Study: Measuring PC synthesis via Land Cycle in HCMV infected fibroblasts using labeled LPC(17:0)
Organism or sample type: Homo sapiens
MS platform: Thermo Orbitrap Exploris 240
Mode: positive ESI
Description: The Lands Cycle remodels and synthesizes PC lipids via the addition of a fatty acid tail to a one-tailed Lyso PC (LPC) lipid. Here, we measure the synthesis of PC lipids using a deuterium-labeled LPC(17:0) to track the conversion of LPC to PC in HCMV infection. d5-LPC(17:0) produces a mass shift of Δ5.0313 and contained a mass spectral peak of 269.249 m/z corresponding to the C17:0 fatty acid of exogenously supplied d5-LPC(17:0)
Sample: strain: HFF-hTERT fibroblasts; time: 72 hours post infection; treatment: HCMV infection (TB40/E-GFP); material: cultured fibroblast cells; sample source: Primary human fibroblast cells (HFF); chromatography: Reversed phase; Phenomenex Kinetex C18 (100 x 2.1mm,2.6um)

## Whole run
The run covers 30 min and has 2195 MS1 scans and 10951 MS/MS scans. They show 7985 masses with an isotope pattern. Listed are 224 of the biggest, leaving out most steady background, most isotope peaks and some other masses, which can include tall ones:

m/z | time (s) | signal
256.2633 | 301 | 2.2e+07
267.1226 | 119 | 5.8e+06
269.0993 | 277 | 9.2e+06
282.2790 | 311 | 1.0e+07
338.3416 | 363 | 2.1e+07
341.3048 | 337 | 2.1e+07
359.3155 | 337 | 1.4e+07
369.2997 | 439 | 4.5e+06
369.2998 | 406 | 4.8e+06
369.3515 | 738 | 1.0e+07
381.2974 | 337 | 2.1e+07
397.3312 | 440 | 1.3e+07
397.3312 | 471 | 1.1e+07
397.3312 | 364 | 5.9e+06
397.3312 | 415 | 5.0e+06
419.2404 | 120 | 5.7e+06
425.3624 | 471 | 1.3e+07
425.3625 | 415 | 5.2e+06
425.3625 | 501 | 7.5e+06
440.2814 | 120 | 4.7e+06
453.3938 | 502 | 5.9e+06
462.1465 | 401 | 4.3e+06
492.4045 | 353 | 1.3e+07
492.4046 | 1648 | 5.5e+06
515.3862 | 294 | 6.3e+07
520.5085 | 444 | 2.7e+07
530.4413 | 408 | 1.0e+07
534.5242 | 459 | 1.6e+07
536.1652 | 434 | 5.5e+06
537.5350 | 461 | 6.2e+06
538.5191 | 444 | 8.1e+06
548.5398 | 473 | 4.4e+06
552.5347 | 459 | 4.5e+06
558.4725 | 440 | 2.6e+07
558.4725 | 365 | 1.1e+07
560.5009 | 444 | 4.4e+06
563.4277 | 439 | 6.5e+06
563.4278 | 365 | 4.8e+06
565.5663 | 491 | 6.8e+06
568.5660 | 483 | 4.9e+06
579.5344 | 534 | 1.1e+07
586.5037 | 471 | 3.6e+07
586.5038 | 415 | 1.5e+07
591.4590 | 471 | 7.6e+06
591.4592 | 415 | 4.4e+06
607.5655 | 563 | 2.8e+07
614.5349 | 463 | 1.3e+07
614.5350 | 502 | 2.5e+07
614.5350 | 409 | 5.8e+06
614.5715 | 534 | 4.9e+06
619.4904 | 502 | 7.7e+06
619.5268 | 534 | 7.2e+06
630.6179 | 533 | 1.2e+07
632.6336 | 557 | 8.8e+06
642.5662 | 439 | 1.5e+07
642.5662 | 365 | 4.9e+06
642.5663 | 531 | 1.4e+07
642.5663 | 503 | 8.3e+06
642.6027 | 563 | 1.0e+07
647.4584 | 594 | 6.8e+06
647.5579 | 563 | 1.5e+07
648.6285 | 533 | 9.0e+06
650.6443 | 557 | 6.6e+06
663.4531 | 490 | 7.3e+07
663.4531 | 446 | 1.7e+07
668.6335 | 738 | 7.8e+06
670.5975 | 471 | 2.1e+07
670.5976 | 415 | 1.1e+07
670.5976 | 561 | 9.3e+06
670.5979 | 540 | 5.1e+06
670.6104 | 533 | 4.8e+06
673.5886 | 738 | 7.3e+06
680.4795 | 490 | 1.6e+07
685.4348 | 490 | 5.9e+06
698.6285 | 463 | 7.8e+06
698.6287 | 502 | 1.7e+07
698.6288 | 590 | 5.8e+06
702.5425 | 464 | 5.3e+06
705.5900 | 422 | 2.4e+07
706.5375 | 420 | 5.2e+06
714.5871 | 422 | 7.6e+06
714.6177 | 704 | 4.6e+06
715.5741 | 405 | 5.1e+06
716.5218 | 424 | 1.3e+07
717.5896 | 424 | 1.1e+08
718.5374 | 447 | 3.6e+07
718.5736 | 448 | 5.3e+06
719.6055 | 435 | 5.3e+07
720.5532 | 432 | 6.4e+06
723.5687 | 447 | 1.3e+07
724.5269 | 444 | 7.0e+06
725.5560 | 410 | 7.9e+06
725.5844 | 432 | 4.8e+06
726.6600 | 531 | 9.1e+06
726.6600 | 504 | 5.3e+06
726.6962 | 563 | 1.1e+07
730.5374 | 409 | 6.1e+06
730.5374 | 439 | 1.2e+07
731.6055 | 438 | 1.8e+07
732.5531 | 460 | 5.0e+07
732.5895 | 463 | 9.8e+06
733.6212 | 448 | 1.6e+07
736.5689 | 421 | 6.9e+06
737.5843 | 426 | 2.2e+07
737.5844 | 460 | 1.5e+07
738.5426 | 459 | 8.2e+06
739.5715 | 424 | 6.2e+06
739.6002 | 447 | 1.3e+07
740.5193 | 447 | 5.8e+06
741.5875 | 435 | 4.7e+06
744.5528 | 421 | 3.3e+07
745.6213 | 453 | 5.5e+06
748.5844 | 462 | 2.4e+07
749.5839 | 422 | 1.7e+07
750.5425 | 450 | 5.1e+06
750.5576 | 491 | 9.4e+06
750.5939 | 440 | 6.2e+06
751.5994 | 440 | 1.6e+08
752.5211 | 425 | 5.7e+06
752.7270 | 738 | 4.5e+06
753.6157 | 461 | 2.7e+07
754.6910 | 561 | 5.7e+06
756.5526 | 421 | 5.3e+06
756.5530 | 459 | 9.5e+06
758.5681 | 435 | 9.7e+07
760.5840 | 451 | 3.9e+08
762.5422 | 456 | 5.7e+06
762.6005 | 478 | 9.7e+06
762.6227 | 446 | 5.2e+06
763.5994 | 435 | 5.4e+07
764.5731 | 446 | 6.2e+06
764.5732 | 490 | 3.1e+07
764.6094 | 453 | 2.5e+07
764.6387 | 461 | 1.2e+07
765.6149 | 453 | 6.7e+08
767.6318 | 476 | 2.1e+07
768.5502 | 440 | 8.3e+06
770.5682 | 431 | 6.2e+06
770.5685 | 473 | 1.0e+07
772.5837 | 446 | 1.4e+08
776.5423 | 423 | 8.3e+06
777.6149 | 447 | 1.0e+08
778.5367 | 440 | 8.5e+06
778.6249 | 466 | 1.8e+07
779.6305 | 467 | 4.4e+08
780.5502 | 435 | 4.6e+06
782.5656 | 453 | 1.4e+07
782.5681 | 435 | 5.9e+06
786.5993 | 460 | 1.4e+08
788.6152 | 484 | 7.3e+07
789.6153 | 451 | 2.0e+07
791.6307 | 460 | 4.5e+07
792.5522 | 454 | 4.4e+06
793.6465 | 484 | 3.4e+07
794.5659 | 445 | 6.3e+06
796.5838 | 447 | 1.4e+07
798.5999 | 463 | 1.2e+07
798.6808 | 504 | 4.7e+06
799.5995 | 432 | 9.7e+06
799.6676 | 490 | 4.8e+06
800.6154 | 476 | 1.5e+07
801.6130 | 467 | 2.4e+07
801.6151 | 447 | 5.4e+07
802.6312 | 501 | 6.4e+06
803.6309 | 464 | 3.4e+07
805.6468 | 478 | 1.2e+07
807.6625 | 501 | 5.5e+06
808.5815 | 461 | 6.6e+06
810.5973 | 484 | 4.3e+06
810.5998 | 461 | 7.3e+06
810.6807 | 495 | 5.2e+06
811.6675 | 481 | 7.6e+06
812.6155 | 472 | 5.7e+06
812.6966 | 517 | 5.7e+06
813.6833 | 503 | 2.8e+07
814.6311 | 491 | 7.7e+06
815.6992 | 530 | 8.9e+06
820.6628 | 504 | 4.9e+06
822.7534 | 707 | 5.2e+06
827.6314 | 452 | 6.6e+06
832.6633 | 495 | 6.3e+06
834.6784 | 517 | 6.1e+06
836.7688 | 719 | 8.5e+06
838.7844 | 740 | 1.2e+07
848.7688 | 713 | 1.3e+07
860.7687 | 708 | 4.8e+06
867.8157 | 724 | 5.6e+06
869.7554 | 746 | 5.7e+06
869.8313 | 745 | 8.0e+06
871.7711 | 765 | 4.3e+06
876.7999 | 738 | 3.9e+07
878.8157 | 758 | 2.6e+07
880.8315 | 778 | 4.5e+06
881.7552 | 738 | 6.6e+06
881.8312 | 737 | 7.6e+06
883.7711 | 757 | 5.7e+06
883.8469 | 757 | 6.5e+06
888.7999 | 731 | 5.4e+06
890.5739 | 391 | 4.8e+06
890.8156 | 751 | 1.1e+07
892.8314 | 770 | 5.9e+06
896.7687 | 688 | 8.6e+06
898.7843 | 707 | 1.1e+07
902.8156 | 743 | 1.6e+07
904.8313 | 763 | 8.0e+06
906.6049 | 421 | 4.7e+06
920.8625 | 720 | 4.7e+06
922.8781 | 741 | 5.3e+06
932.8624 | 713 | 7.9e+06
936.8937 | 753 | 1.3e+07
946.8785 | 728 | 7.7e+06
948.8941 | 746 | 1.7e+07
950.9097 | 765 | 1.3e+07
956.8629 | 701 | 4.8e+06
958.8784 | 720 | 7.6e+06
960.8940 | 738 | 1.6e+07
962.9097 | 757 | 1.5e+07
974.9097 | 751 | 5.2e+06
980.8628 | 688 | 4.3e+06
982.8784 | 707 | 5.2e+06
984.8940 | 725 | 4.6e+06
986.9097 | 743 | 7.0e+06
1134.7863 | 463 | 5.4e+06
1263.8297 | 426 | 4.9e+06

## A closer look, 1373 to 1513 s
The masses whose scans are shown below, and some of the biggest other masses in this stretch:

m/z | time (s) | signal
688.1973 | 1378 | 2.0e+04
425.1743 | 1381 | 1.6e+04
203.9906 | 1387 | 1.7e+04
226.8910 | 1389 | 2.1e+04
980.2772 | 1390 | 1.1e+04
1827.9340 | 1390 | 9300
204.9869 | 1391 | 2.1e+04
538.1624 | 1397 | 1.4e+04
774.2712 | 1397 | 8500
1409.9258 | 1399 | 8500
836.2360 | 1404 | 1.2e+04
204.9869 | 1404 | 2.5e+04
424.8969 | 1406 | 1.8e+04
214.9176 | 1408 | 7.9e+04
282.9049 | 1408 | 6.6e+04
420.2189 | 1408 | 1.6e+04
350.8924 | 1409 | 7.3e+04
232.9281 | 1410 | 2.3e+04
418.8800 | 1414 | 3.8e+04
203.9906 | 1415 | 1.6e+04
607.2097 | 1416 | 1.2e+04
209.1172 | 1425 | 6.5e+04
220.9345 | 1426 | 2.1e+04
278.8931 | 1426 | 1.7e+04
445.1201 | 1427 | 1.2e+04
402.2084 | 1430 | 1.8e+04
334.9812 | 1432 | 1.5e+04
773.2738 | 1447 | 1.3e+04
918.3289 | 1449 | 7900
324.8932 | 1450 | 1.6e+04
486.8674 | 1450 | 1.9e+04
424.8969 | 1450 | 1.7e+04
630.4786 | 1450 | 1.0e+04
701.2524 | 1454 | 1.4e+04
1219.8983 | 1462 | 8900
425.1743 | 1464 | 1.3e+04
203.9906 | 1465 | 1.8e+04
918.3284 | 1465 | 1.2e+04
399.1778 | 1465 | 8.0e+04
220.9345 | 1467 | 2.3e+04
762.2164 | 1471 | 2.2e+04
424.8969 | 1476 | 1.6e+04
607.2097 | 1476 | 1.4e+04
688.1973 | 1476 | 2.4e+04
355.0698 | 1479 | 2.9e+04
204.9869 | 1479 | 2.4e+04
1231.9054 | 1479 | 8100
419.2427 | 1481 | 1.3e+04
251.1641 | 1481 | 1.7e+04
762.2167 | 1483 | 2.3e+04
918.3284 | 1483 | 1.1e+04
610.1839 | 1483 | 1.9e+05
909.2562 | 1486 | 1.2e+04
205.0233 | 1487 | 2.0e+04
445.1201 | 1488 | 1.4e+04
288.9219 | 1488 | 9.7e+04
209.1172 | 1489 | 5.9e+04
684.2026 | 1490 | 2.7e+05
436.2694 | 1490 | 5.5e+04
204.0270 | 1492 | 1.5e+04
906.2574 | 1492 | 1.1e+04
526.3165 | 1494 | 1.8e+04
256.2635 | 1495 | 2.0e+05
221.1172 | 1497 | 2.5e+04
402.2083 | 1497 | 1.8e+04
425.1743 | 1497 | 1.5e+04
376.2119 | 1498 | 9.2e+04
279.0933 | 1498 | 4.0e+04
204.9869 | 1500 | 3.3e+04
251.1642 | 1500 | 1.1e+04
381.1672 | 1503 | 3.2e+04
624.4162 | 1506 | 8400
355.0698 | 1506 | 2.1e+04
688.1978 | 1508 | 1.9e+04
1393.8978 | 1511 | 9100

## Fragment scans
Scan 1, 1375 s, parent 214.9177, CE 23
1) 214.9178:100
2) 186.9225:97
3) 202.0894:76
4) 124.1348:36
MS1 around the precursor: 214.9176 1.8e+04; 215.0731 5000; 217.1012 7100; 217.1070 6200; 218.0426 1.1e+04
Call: Best ion formula, uncertain: C5HClNaO4S+. This scan alone may not settle the call.

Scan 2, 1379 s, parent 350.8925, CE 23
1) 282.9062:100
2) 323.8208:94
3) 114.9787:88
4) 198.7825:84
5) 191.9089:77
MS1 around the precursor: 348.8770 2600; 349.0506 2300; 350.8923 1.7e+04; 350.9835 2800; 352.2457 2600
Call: Likely inorganic or metal-containing ion. (p = 0.65)

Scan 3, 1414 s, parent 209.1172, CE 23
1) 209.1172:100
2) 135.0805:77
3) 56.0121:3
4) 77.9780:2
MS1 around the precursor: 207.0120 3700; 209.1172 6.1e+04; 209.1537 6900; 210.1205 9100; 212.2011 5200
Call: Ion formula C12H17O3+; adduct and structure open. (p = 0.95).
Fragment ions: 135.0805 C9H11O+ (C3H6O2 lost); 209.1172 C12H17O3+ (precursor)

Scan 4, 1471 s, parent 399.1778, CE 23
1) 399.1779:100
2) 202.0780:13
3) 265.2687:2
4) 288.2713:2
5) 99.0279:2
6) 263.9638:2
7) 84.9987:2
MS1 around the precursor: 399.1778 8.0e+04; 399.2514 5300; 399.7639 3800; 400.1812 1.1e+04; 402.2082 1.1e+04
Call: Formula candidates: C16H32O9P+ 0.09.

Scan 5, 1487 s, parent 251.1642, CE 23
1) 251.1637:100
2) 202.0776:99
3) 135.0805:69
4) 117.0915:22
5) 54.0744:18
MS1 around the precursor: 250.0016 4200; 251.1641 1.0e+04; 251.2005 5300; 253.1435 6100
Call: Best ion formula, uncertain: C15H23O3+.

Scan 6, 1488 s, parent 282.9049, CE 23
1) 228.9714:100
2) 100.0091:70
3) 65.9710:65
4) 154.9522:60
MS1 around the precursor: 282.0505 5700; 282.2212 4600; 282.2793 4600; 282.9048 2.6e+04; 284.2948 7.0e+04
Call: Likely inorganic or metal-containing ion. (p = 0.65)

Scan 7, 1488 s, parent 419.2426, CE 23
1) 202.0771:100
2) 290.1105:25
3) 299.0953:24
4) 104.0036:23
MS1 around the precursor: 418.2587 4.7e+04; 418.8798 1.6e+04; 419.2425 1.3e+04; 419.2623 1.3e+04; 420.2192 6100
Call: Best ion formula, uncertain: C24H35O6+. (p = 0.60) The spectrum may be mixed.
Structure candidates for C24H34O6 [M+H]+, most likely first: 32% Mexrenoic acid, COC(=O)C1CC2=CC(=O)CCC2(C)C2CCC3(C)C(CCC3(O)CCC(=O)O)C12; 68% something else
Fragment ions: 202.0771 C16H10+•

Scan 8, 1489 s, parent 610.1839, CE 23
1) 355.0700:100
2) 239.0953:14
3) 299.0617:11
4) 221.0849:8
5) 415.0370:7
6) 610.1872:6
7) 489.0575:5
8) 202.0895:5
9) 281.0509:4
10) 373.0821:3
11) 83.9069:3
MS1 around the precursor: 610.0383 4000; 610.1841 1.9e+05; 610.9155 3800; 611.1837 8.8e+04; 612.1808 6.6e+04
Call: Likely siloxane background ion. (p = 0.95)

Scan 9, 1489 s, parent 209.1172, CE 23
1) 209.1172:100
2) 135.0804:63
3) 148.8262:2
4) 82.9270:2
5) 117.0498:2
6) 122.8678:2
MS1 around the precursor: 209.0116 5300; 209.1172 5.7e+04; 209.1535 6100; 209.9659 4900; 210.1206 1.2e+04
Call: Ion formula C12H17O3+; adduct and structure open. (p = 0.96).
Structure candidates for C12H16O3 [M+H]+, most likely first: 15% ethyl 2-(4-methoxyphenyl)propanoate, CCOC(=O)C(C)c1ccc(OC)cc1; 85% something else
Fragment ions: 135.0804 C9H11O+ (C3H6O2 lost); 209.1172 C12H17O3+ (precursor)

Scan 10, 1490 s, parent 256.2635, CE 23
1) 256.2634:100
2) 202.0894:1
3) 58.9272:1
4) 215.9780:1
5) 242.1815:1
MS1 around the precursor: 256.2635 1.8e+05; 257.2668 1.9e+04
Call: Best ion formula, uncertain: C16H34NO+.

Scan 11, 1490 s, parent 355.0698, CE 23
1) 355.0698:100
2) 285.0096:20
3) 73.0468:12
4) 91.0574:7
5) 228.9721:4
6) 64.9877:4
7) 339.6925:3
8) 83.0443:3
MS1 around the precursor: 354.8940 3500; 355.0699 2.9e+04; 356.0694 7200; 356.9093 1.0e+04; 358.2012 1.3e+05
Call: Likely siloxane background ion. (p = 0.95)

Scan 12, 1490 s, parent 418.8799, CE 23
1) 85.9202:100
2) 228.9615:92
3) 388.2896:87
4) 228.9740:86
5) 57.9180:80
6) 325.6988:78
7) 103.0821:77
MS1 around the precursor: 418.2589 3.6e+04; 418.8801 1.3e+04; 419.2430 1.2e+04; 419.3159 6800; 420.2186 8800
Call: Likely inorganic or metal-containing ion. (p = 0.65) The spectrum may be mixed.

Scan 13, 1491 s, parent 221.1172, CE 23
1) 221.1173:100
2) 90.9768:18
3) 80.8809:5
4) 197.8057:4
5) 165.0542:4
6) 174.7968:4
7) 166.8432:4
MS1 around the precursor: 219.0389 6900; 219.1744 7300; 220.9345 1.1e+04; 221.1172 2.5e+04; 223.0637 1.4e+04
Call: Best ion formula, uncertain: C13H17O3+. May be an in-source fragment.

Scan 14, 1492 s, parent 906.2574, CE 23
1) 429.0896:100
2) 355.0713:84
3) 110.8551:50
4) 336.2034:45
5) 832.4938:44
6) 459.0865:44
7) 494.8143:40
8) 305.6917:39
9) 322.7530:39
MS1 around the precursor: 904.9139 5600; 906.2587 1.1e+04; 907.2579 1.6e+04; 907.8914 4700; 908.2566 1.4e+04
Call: Likely siloxane background ion. This scan alone may not settle the call. (p = 0.93)

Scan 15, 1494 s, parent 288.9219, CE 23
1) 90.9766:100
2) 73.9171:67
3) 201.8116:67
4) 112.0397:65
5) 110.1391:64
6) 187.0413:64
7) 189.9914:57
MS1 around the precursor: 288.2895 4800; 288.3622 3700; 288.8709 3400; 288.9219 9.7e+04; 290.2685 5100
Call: Likely inorganic or metal-containing ion. This scan alone may not settle the call. (p = 0.78)

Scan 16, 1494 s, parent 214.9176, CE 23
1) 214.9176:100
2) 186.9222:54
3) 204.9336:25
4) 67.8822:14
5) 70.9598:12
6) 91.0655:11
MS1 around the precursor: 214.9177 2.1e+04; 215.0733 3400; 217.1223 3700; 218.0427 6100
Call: Likely inorganic or metal-containing ion. (p = 0.80)

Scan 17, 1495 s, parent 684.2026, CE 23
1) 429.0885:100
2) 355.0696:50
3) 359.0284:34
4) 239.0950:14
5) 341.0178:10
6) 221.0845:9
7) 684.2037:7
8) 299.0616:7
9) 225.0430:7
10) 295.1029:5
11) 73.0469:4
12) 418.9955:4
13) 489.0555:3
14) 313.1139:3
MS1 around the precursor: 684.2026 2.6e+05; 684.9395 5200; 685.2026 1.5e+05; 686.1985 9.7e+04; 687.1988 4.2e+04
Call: Likely siloxane background ion. (p = 0.95)

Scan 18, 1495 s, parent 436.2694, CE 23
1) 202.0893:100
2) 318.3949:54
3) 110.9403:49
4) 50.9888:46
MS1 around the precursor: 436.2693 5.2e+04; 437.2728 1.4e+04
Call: Best ion formula, uncertain: C24H38NO6+. This scan alone may not settle the call. Some main peaks are unassigned, so the spectrum may be mixed.

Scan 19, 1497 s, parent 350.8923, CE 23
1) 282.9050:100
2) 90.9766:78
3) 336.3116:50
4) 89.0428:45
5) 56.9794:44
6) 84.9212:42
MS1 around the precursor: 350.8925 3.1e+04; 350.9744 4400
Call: Likely inorganic or metal-containing ion. (p = 0.65)

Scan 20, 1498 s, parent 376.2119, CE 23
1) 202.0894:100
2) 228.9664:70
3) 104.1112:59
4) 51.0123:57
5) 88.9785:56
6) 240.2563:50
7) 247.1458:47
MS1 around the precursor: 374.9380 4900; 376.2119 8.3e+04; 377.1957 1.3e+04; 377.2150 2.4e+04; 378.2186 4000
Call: Best ion formula, uncertain: C21H30NO5+. This scan alone may not settle the call. Some main peaks are unassigned, so the spectrum may be mixed.

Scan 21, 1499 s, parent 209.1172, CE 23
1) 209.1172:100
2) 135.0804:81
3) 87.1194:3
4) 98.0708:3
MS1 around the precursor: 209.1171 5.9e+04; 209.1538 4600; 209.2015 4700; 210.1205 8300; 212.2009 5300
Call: Ion formula C12H17O3+; adduct and structure open. (p = 0.99).
Structure candidates for C12H16O3 [M+H]+, most likely first: 10% ethyl 2-(4-methoxyphenyl)propanoate, CCOC(=O)C(C)c1ccc(OC)cc1; 90% something else
Fragment ions: 135.0804 C9H11O+ (C3H6O2 lost); 209.1172 C12H17O3+ (precursor)

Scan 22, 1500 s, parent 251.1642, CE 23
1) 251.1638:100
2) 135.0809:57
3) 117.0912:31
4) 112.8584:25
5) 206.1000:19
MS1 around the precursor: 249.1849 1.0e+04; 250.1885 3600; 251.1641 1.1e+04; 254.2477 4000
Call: Ion formula C15H23O3+; adduct and structure open. (p = 0.99).
Fragment ions: 117.0912 C6H13O2+; 135.0809 C9H11O+; 251.1638 C15H23O3+ (precursor)

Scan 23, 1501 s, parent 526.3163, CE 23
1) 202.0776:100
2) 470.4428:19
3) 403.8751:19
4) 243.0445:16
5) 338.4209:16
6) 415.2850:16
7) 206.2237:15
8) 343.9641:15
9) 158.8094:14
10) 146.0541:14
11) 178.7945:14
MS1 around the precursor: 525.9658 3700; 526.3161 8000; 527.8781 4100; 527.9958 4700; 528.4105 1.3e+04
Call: Formula candidates: C31H44NO6+ 0.12.

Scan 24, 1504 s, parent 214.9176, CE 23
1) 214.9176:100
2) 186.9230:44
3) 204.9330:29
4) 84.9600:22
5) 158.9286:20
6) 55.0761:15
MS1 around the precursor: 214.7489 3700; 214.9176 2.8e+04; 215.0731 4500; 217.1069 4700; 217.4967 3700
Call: Likely inorganic or metal-containing ion. (p = 0.80)

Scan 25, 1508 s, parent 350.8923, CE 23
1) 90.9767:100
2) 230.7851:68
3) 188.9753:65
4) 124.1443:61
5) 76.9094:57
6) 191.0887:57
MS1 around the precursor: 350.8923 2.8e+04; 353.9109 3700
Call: Likely inorganic or metal-containing ion. (p = 0.65)

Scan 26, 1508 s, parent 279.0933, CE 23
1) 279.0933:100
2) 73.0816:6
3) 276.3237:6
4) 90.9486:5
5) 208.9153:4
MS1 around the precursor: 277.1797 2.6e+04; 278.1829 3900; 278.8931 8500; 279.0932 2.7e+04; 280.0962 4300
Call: Best ion formula, uncertain: C18H16OP+. This scan alone may not settle the call.

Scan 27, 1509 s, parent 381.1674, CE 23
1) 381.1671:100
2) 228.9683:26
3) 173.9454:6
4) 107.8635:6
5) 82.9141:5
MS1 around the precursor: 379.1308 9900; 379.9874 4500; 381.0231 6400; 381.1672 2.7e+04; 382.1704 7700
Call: Ion formula C21H26NaO5+; adduct and structure open. This scan alone may not settle the call.

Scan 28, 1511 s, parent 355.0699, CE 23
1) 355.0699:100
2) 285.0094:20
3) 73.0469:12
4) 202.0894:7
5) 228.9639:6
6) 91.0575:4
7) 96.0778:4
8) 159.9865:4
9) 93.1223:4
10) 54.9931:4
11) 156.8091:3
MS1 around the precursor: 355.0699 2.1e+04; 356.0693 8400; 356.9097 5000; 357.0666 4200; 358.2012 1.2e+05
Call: Likely siloxane background ion. (p = 0.95)

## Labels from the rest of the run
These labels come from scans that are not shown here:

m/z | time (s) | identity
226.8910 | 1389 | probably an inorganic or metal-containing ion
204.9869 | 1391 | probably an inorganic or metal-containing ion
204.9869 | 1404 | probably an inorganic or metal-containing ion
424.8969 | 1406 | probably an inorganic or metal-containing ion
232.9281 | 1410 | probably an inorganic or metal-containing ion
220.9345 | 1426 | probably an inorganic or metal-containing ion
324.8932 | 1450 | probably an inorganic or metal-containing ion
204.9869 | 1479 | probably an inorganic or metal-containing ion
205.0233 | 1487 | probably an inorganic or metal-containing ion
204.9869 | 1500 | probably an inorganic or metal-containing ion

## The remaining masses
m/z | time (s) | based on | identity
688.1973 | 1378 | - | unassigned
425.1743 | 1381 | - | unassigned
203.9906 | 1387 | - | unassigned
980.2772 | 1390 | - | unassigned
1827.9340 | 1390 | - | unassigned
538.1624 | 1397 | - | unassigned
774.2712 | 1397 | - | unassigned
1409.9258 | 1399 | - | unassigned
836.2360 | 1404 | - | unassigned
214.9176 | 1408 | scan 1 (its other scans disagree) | tentatively C5HClNaO4S+
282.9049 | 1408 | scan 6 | probably an inorganic or metal-containing ion
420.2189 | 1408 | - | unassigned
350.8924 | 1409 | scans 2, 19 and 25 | probably an inorganic or metal-containing ion
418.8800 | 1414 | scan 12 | probably an inorganic or metal-containing ion
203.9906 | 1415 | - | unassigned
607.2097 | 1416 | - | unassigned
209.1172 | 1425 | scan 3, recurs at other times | C12H17O3+ (perhaps background, or a peak's tail)
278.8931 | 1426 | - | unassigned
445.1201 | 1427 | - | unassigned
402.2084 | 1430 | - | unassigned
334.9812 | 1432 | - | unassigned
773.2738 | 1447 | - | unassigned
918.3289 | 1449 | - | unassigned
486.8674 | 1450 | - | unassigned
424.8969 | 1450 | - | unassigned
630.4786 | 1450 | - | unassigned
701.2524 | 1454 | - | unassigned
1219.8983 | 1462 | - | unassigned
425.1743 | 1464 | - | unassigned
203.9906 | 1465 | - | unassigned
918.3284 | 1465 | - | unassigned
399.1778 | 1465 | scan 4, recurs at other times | unassigned (perhaps background, or a peak's tail)
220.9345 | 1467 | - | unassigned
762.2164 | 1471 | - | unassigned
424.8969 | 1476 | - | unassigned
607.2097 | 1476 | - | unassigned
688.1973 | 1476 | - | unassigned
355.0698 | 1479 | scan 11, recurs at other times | probably a siloxane background ion (perhaps background, or a peak's tail)
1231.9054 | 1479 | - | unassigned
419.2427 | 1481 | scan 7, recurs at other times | tentatively C24H35O6+ (the spectrum may be mixed) (perhaps background, or a peak's tail)
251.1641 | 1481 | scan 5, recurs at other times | tentatively C15H23O3+ (perhaps background, or a peak's tail)
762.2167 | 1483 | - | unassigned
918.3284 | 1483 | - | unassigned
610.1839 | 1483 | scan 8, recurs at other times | probably a siloxane background ion (perhaps background, or a peak's tail)
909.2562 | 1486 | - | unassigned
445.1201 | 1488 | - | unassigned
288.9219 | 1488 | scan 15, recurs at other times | probably an inorganic or metal-containing ion (perhaps background, or a peak's tail)
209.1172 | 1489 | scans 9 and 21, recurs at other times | C12H17O3+ (perhaps background, or a peak's tail)
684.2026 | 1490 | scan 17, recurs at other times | probably a siloxane background ion (perhaps background, or a peak's tail)
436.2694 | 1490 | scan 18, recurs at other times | tentatively C24H38NO6+ (the spectrum may be mixed) (perhaps background, or a peak's tail)
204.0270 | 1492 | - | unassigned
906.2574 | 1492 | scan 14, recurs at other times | probably a siloxane background ion (perhaps background, or a peak's tail)
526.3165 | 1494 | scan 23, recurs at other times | unassigned (perhaps background, or a peak's tail)
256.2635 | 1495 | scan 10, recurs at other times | tentatively C16H34NO+ (perhaps background, or a peak's tail)
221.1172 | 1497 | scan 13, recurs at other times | tentatively C13H17O3+ (perhaps background, or a peak's tail)
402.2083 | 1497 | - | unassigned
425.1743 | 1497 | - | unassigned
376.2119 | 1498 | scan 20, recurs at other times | tentatively C21H30NO5+ (the spectrum may be mixed) (perhaps background, or a peak's tail)
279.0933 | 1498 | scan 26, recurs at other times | tentatively C18H16OP+ (perhaps background, or a peak's tail)
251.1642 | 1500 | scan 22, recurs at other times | C15H23O3+ (perhaps background, or a peak's tail)
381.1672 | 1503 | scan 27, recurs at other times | probably C21H26NaO5+ (perhaps background, or a peak's tail)
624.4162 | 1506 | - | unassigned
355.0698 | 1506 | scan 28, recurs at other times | probably a siloxane background ion (perhaps background, or a peak's tail)
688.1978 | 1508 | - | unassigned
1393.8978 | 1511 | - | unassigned